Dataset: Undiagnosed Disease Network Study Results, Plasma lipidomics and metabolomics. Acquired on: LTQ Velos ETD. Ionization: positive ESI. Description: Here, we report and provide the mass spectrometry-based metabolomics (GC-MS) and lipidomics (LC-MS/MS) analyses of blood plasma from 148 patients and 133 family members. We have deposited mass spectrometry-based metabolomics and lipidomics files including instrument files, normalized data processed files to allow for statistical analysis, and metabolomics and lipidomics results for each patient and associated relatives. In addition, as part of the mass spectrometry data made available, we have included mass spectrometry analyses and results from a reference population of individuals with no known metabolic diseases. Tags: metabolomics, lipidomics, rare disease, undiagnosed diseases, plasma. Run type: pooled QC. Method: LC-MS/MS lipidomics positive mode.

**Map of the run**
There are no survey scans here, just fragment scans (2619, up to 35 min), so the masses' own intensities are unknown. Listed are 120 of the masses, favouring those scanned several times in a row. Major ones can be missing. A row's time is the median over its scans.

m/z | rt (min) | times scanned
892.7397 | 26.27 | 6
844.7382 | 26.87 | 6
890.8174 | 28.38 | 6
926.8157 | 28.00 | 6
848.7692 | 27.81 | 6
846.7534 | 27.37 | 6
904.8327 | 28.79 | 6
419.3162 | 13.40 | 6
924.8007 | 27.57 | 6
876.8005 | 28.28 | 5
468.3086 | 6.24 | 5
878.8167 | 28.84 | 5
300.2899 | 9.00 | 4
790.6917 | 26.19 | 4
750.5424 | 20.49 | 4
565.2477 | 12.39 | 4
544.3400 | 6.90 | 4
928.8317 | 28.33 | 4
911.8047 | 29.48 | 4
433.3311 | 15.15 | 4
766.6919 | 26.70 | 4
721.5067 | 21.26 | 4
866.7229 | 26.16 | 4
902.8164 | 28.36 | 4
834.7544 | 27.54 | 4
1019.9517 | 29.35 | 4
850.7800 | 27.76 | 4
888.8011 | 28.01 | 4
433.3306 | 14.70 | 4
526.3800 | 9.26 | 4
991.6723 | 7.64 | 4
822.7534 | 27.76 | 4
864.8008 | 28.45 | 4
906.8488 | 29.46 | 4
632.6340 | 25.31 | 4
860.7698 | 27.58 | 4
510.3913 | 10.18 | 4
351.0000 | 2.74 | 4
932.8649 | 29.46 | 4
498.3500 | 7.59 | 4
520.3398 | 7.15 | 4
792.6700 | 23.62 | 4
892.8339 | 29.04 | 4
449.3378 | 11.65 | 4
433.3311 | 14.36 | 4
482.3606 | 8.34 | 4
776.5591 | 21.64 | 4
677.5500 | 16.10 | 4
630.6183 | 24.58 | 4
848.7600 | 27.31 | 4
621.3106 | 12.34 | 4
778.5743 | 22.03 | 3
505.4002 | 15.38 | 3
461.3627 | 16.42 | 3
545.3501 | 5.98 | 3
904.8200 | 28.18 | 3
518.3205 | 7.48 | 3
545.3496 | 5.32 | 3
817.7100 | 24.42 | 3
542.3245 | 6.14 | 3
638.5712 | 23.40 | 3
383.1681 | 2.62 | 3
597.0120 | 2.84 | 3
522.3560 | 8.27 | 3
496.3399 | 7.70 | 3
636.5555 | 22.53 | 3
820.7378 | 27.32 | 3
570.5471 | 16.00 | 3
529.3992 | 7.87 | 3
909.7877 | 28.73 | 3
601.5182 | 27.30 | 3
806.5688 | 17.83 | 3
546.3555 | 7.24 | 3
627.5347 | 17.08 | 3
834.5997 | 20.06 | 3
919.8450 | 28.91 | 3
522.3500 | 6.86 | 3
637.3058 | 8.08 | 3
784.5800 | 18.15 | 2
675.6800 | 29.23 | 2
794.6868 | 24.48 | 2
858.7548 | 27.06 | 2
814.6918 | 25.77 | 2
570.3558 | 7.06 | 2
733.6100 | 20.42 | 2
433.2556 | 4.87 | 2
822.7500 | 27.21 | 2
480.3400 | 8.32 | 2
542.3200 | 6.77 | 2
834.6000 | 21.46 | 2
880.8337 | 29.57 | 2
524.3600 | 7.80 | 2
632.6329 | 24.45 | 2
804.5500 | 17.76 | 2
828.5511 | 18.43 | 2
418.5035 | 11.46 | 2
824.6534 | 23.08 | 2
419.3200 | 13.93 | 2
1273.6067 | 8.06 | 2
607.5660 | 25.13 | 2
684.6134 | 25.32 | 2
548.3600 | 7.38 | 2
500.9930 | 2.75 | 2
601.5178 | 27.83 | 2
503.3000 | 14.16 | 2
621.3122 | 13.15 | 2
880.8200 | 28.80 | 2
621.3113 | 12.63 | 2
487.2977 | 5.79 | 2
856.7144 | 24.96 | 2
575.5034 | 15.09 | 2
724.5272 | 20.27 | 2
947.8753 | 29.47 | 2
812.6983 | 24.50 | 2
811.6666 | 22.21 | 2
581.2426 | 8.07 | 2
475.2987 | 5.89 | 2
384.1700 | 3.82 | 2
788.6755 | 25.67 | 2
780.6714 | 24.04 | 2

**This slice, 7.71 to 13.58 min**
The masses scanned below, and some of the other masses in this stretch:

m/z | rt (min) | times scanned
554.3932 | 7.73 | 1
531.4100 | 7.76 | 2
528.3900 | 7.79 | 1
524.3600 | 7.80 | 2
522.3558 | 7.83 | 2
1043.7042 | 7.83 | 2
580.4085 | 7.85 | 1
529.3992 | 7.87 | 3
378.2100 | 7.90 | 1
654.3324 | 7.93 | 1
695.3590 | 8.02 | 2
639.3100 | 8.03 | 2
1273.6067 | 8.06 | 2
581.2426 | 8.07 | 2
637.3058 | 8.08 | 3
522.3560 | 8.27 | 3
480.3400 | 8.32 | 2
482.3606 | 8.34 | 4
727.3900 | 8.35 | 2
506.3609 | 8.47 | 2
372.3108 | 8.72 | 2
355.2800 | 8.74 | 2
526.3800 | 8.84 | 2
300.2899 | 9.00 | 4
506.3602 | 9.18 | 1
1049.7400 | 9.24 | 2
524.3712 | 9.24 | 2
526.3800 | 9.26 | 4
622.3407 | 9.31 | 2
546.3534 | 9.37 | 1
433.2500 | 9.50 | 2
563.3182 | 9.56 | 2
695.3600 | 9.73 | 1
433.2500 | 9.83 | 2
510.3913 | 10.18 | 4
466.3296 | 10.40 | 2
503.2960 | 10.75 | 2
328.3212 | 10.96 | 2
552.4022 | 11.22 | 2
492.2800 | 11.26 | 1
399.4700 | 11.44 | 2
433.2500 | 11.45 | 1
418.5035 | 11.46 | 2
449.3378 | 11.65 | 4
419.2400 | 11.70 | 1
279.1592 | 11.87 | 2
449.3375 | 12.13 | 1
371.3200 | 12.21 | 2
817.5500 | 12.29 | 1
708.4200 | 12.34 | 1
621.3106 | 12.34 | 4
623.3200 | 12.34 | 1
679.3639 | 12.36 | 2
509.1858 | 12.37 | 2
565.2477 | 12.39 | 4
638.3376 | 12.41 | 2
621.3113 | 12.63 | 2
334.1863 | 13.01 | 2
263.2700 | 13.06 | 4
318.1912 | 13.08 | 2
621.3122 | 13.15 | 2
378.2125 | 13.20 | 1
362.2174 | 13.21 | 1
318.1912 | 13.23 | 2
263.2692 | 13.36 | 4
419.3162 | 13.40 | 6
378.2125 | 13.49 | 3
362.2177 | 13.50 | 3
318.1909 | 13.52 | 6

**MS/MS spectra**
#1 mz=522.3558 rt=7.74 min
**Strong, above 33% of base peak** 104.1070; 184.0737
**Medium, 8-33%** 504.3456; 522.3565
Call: LPC 18:1, C26H52NO7P, [M+H]+; lysophosphatidylcholine by its class-specific fragments. Double-bond position and branching are not determined.
Fragment ions:
- 104.1070 C5H14NO+
- 184.0737 C5H15NO4P+
- 504.3456 C26H51NO6P+ (H2O lost)
- 522.3565 C26H53NO7P+ precursor

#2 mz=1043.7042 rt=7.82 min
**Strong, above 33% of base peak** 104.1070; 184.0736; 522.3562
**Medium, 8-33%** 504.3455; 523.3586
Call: Comes out with scan 1, and the two masses fit one molecule, C26H52NO7P, as [M+H]+ there and [2M+H]+ here. The ion is then C52H105N2O14P2+.
Fragment ions:
- 104.1070 C5H14NO+
- 184.0736 C5H15NO4P+

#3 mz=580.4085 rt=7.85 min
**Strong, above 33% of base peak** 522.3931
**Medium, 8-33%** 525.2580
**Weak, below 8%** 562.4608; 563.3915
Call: Best ion formula, uncertain: C28H59N3O7P+. A better scan would help confirm this. (p = 0.72).
Fragment ions:
- 522.3931 C27H57NO6P+ (CH2N2O lost)

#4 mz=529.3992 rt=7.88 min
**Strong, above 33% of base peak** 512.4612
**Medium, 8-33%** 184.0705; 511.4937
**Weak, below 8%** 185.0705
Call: Best ion formula, uncertain: C32H53N2O4+. A better scan would help confirm this. Much of the strong signal is not assigned to this ion.

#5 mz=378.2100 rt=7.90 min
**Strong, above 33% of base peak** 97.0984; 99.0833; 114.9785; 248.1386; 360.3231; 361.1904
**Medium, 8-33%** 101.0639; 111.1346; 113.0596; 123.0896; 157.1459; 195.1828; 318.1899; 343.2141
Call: Neutral losses: C2H4O2 to 318.1899. By mass alone: 113.0596 C6H9O2+. No confident formula. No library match.

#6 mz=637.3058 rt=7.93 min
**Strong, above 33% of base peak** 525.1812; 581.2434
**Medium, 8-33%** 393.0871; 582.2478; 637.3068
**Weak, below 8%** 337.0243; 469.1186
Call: Best ion formula, uncertain: C33H51O8P2+. (p = 0.58).
Fragment ions:
- 337.0243 C11H15O8P2+
- 393.0871 C15H23O8P2+
- 469.1186 C21H27O8P2+ (C12H24 lost)
- 525.1812 C25H35O8P2+ (C8H16 lost)
- 581.2434 C29H43O8P2+ (C4H8 lost)
- 637.3068 C33H51O8P2+ precursor
Ranked candidates for C33H50O8P2 [M+H]+:
- 0.47 CC(C)(C)c1ccc(OP2(=O)OCC3(CO2)COP(=O)(Oc2ccc(C(C)(C)C)cc2C(C)(C)C)OC3)c(C(C)(C)C)c1
- 0.53 something else

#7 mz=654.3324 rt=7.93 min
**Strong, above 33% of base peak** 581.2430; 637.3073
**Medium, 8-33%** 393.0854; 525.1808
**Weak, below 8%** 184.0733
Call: Best ion formula, uncertain: C33H54NO8P2+. (p = 0.58).
Fragment ions:
- 184.0733 C5H15NO4P+
- 393.0854 C15H23O8P2+
- 525.1808 C25H35O8P2+ (C8H19N lost)
- 581.2430 C29H43O8P2+ (C4H11N lost)
- 637.3073 C33H51O8P2+ (NH3 lost)
Ranked candidates for C33H50O8P2 [M+NH4]+:
- 0.33 CC(C)(C)c1ccc(OP2(=O)OCC3(CO2)COP(=O)(Oc2ccc(C(C)(C)C)cc2C(C)(C)C)OC3)c(C(C)(C)C)c1
- 0.67 something else

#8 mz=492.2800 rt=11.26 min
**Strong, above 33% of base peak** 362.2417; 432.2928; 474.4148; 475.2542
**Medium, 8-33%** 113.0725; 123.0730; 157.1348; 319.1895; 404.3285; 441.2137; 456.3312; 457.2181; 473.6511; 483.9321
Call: Neutral losses: NH3 to 475.2542. No confident formula. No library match.

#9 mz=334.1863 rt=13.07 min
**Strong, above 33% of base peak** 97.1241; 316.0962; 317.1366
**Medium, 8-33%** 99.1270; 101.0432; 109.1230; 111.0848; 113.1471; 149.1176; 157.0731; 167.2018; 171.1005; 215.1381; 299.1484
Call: Neutral losses: H2O + NH3 to 299.1484. By mass alone: 149.1176 C7H17O3+. No confident formula. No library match.

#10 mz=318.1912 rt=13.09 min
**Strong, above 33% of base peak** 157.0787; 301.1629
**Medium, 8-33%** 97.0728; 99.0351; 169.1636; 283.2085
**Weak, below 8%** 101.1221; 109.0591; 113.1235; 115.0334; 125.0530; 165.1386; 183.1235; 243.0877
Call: Best ion formula, uncertain: C15H28NO6+. A better scan would help confirm this.

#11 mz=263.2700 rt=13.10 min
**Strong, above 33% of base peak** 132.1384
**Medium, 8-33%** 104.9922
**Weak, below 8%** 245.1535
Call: Best ion formula, uncertain: C14H35N2O2+. (p = 0.74).
Fragment ions:
- 132.1384 C7H18NO+ (C7H17NO lost)

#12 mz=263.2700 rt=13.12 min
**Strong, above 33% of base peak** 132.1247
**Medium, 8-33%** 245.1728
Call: Best ion formula, uncertain: C14H35N2O2+. A better scan would help confirm this.

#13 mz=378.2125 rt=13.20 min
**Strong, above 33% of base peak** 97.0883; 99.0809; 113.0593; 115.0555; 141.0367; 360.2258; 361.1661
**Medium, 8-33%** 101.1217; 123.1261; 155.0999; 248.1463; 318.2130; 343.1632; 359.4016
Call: Best ion formula, uncertain: C17H32NO8+. A better scan would help confirm this.

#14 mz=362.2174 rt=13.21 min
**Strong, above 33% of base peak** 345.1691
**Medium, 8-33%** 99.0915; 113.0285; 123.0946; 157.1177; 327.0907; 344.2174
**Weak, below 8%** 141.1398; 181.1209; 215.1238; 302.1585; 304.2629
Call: Ion formula C17H32NO7+; adduct and structure open. A better scan would help confirm this.

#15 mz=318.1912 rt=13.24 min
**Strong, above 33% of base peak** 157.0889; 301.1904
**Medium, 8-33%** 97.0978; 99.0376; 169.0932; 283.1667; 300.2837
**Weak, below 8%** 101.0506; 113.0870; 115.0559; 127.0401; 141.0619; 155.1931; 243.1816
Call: Ion formula C15H28NO6+; adduct and structure open. A better scan would help confirm this.

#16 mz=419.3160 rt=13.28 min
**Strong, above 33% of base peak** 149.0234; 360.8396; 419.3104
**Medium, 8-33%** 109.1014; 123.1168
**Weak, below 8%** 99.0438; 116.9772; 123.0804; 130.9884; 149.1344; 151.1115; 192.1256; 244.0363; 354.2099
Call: By mass alone: 123.1168 C9H15+, 123.0804 C8H11O+, 109.1014 C8H13+. No confident formula. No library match.

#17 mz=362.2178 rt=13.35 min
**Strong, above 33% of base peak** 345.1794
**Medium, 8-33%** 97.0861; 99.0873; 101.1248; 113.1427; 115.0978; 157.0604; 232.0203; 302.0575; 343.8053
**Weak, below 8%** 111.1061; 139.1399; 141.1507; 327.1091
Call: Ion formula C17H32NO7+; adduct and structure open. A better scan would help confirm this.

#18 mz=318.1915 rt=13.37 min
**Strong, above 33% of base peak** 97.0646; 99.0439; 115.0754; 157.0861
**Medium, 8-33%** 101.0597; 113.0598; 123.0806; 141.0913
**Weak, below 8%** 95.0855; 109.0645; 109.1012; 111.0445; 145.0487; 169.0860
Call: Likely formula C15H24O6 ([M+NH4]+, ion C15H28NO6+). (p = 0.88).
Fragment ions:
- 95.0855 C7H11+
- 97.0646 C6H9O+
- 99.0439 C5H7O2+
- 101.0597 C5H9O2+
- 109.0645 C7H9O+
- 109.1012 C8H13+
- 111.0445 C6H7O2+
- 113.0598 C6H9O2+
- 115.0754 C6H11O2+
- 123.0806 C8H11O+ (C7H17NO5 lost)
- 141.0913 C8H13O2+ (C7H15NO4 lost)
- 145.0487 C6H9O4+ (C9H19NO2 lost)
- 157.0861 C8H13O3+ (C7H15NO3 lost)
- 169.0860 C9H13O3+ (C6H15NO3 lost)
Ranked candidates for C15H24O6 [M+NH4]+:
- 0.11 CC=COC1C(C2COC(C)(C)O2)OC2OC(C)(C)OC21
- 0.89 something else

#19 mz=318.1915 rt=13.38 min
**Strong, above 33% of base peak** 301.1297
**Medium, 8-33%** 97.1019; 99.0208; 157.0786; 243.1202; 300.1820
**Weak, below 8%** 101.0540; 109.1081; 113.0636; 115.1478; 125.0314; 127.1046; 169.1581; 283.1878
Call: Ion formula C15H28NO6+; adduct and structure open. A better scan would help confirm this. Much of the strong signal is not assigned to this ion.

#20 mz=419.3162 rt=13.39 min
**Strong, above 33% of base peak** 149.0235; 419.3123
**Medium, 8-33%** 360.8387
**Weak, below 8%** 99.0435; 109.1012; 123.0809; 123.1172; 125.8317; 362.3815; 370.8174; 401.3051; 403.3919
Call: Likely formula C26H42O4 ([M+H]+, ion C26H43O4+). (p = 0.84).
Fragment ions:
- 99.0435 C5H7O2+
- 109.1012 C8H13+
- 123.0809 C8H11O+
- 123.1172 C9H15+
- 149.0235 C8H5O3+
- 401.3051 C26H41O3+ (H2O lost)
- 419.3123 C26H43O4+ precursor

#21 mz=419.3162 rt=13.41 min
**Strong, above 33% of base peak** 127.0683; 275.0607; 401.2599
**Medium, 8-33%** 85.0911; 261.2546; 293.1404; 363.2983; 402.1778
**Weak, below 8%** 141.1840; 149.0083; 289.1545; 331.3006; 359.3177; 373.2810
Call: Best ion formula, uncertain: C26H43O4+. A better scan would help confirm this. Much of the strong signal is not assigned to this ion.

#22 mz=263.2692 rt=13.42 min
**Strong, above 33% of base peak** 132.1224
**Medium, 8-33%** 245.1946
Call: Best ion formula, uncertain: C14H35N2O2+. A better scan would help confirm this. Much of the strong signal is not assigned to this ion.

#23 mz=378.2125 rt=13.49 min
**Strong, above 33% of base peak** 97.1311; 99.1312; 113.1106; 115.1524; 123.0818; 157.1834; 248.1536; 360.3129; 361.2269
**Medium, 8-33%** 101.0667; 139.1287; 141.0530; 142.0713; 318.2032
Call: Best ion formula, uncertain: C17H32NO8+. A better scan would help confirm this. Much of the strong signal is not assigned to this ion.

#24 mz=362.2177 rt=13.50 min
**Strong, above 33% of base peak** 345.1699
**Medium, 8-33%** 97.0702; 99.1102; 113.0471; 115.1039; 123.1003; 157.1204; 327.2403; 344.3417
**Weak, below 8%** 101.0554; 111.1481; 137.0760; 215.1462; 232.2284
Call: Ion formula C17H32NO7+; adduct and structure open. A better scan would help confirm this.

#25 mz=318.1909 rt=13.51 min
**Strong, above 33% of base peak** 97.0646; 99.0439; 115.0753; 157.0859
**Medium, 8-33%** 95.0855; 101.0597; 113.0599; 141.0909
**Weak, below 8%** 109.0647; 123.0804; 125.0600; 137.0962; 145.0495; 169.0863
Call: Likely formula C15H24O6 ([M+NH4]+, ion C15H28NO6+). (p = 0.88).
Fragment ions:
- 95.0855 C7H11+
- 97.0646 C6H9O+
- 99.0439 C5H7O2+
- 101.0597 C5H9O2+
- 109.0647 C7H9O+
- 113.0599 C6H9O2+
- 115.0753 C6H11O2+
- 123.0804 C8H11O+ (C7H17NO5 lost)
- 125.0600 C7H9O2+ (C8H19NO4 lost)
- 137.0962 C9H13O+ (C6H15NO5 lost)
- 141.0909 C8H13O2+ (C7H15NO4 lost)
- 145.0495 C6H9O4+ (C9H19NO2 lost)
- 157.0859 C8H13O3+ (C7H15NO3 lost)
- 169.0863 C9H13O3+ (C6H15NO3 lost)
Ranked candidates for C15H24O6 [M+NH4]+:
- 0.11 CC=COC1C(C2COC(C)(C)O2)OC2OC(C)(C)OC21
- 0.89 something else

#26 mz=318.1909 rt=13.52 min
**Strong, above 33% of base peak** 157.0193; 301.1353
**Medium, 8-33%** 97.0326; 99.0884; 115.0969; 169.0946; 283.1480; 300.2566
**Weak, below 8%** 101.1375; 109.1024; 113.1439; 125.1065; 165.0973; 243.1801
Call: Ion formula C15H28NO6+; adduct and structure open. A better scan would help confirm this. Much of the strong signal is not assigned to this ion.

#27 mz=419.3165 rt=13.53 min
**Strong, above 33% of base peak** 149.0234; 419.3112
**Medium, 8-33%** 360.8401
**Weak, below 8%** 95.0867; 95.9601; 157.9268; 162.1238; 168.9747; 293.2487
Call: Likely formula C26H42O4 ([M+H]+, ion C26H43O4+). A better scan would help confirm this. (p = 0.76).
Fragment ions:
- 149.0234 C8H5O3+
- 293.2487 C19H33O2+ (C7H10O2 lost)
- 419.3112 C26H43O4+ precursor

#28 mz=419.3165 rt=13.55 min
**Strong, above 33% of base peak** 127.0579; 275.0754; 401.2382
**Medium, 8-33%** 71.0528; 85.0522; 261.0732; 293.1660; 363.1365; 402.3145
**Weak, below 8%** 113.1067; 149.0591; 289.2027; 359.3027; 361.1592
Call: Best ion formula, uncertain: C26H43O4+. A better scan would help confirm this. Much of the strong signal is not assigned to this ion.

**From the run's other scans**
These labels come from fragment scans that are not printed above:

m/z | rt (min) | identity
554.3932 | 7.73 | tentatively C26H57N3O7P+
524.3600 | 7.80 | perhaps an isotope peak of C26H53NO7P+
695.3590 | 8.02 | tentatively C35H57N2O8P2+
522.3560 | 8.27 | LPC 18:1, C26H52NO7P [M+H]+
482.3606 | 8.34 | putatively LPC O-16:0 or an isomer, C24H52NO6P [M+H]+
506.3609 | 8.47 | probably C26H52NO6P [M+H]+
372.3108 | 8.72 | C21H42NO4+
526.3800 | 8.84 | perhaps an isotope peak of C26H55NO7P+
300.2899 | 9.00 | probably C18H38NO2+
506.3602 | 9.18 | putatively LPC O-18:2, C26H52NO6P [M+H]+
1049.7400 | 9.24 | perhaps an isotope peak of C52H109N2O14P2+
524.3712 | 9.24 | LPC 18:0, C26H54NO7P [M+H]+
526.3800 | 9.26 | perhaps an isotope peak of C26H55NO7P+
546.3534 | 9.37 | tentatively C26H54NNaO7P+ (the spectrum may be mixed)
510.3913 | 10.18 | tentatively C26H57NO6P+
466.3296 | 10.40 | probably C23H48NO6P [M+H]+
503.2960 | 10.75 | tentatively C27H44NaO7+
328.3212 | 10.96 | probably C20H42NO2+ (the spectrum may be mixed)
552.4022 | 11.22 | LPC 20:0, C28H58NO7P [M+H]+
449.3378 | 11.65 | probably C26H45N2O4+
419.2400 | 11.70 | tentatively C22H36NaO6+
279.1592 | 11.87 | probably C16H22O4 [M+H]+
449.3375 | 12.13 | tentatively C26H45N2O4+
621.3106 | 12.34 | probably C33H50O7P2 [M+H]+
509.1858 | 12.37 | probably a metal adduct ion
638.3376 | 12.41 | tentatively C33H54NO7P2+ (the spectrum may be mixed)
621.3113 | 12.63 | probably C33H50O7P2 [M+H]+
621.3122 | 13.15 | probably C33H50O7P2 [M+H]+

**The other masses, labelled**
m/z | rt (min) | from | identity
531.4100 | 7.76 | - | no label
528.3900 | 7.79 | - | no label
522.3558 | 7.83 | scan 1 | LPC 18:1, C26H52NO7P [M+H]+
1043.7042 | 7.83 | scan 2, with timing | probably [2M+H]+ of the molecule that gives 522.3558 (LPC 18:1)
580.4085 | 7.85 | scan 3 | tentatively C28H59N3O7P+
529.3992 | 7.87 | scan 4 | tentatively C32H53N2O4+ (the spectrum may be mixed)
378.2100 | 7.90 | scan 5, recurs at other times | no label (perhaps background, or a peak's tail)
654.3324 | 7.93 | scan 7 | tentatively C33H54NO8P2+
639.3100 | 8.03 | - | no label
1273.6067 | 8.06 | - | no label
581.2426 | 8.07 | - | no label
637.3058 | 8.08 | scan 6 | tentatively C33H51O8P2+
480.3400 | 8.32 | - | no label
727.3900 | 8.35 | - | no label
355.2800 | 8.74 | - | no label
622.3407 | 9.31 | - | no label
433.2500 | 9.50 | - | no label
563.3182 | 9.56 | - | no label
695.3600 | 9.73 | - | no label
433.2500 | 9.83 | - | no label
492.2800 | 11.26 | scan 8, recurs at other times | no label (perhaps background, or a peak's tail)
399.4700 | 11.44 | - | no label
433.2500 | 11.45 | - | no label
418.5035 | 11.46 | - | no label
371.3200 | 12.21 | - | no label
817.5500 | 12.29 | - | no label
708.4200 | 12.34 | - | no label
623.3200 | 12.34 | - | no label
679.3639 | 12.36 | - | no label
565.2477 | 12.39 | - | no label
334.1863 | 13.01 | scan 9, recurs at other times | no label (perhaps background, or a peak's tail)
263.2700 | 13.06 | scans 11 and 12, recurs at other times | tentatively C14H35N2O2+ (perhaps background, or a peak's tail)
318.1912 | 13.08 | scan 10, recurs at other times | tentatively C15H28NO6+ (perhaps background, or a peak's tail)
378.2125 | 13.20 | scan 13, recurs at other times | tentatively C17H32NO8+ (perhaps background, or a peak's tail)
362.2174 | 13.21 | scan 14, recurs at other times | probably C17H32NO7+ (perhaps background, or a peak's tail)
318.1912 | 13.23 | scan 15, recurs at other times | probably C15H28NO6+ (perhaps background, or a peak's tail)
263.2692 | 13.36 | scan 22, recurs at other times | tentatively C14H35N2O2+ (the spectrum may be mixed) (perhaps background, or a peak's tail)
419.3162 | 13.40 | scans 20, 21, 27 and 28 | probably C26H42O4 [M+H]+
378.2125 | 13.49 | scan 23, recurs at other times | tentatively C17H32NO8+ (the spectrum may be mixed) (perhaps background, or a peak's tail)
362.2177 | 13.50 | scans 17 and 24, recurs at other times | probably C17H32NO7+ (perhaps background, or a peak's tail)
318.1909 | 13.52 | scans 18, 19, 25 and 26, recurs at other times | probably C15H24O6 [M+NH4]+ (perhaps background, or a peak's tail)

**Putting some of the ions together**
- At 7.83 min, 2 masses probably come from one molecule, LPC 18:1 (C26H52NO7P): 522.3558 [M+H]+ and 1043.7042 [2M+H]+.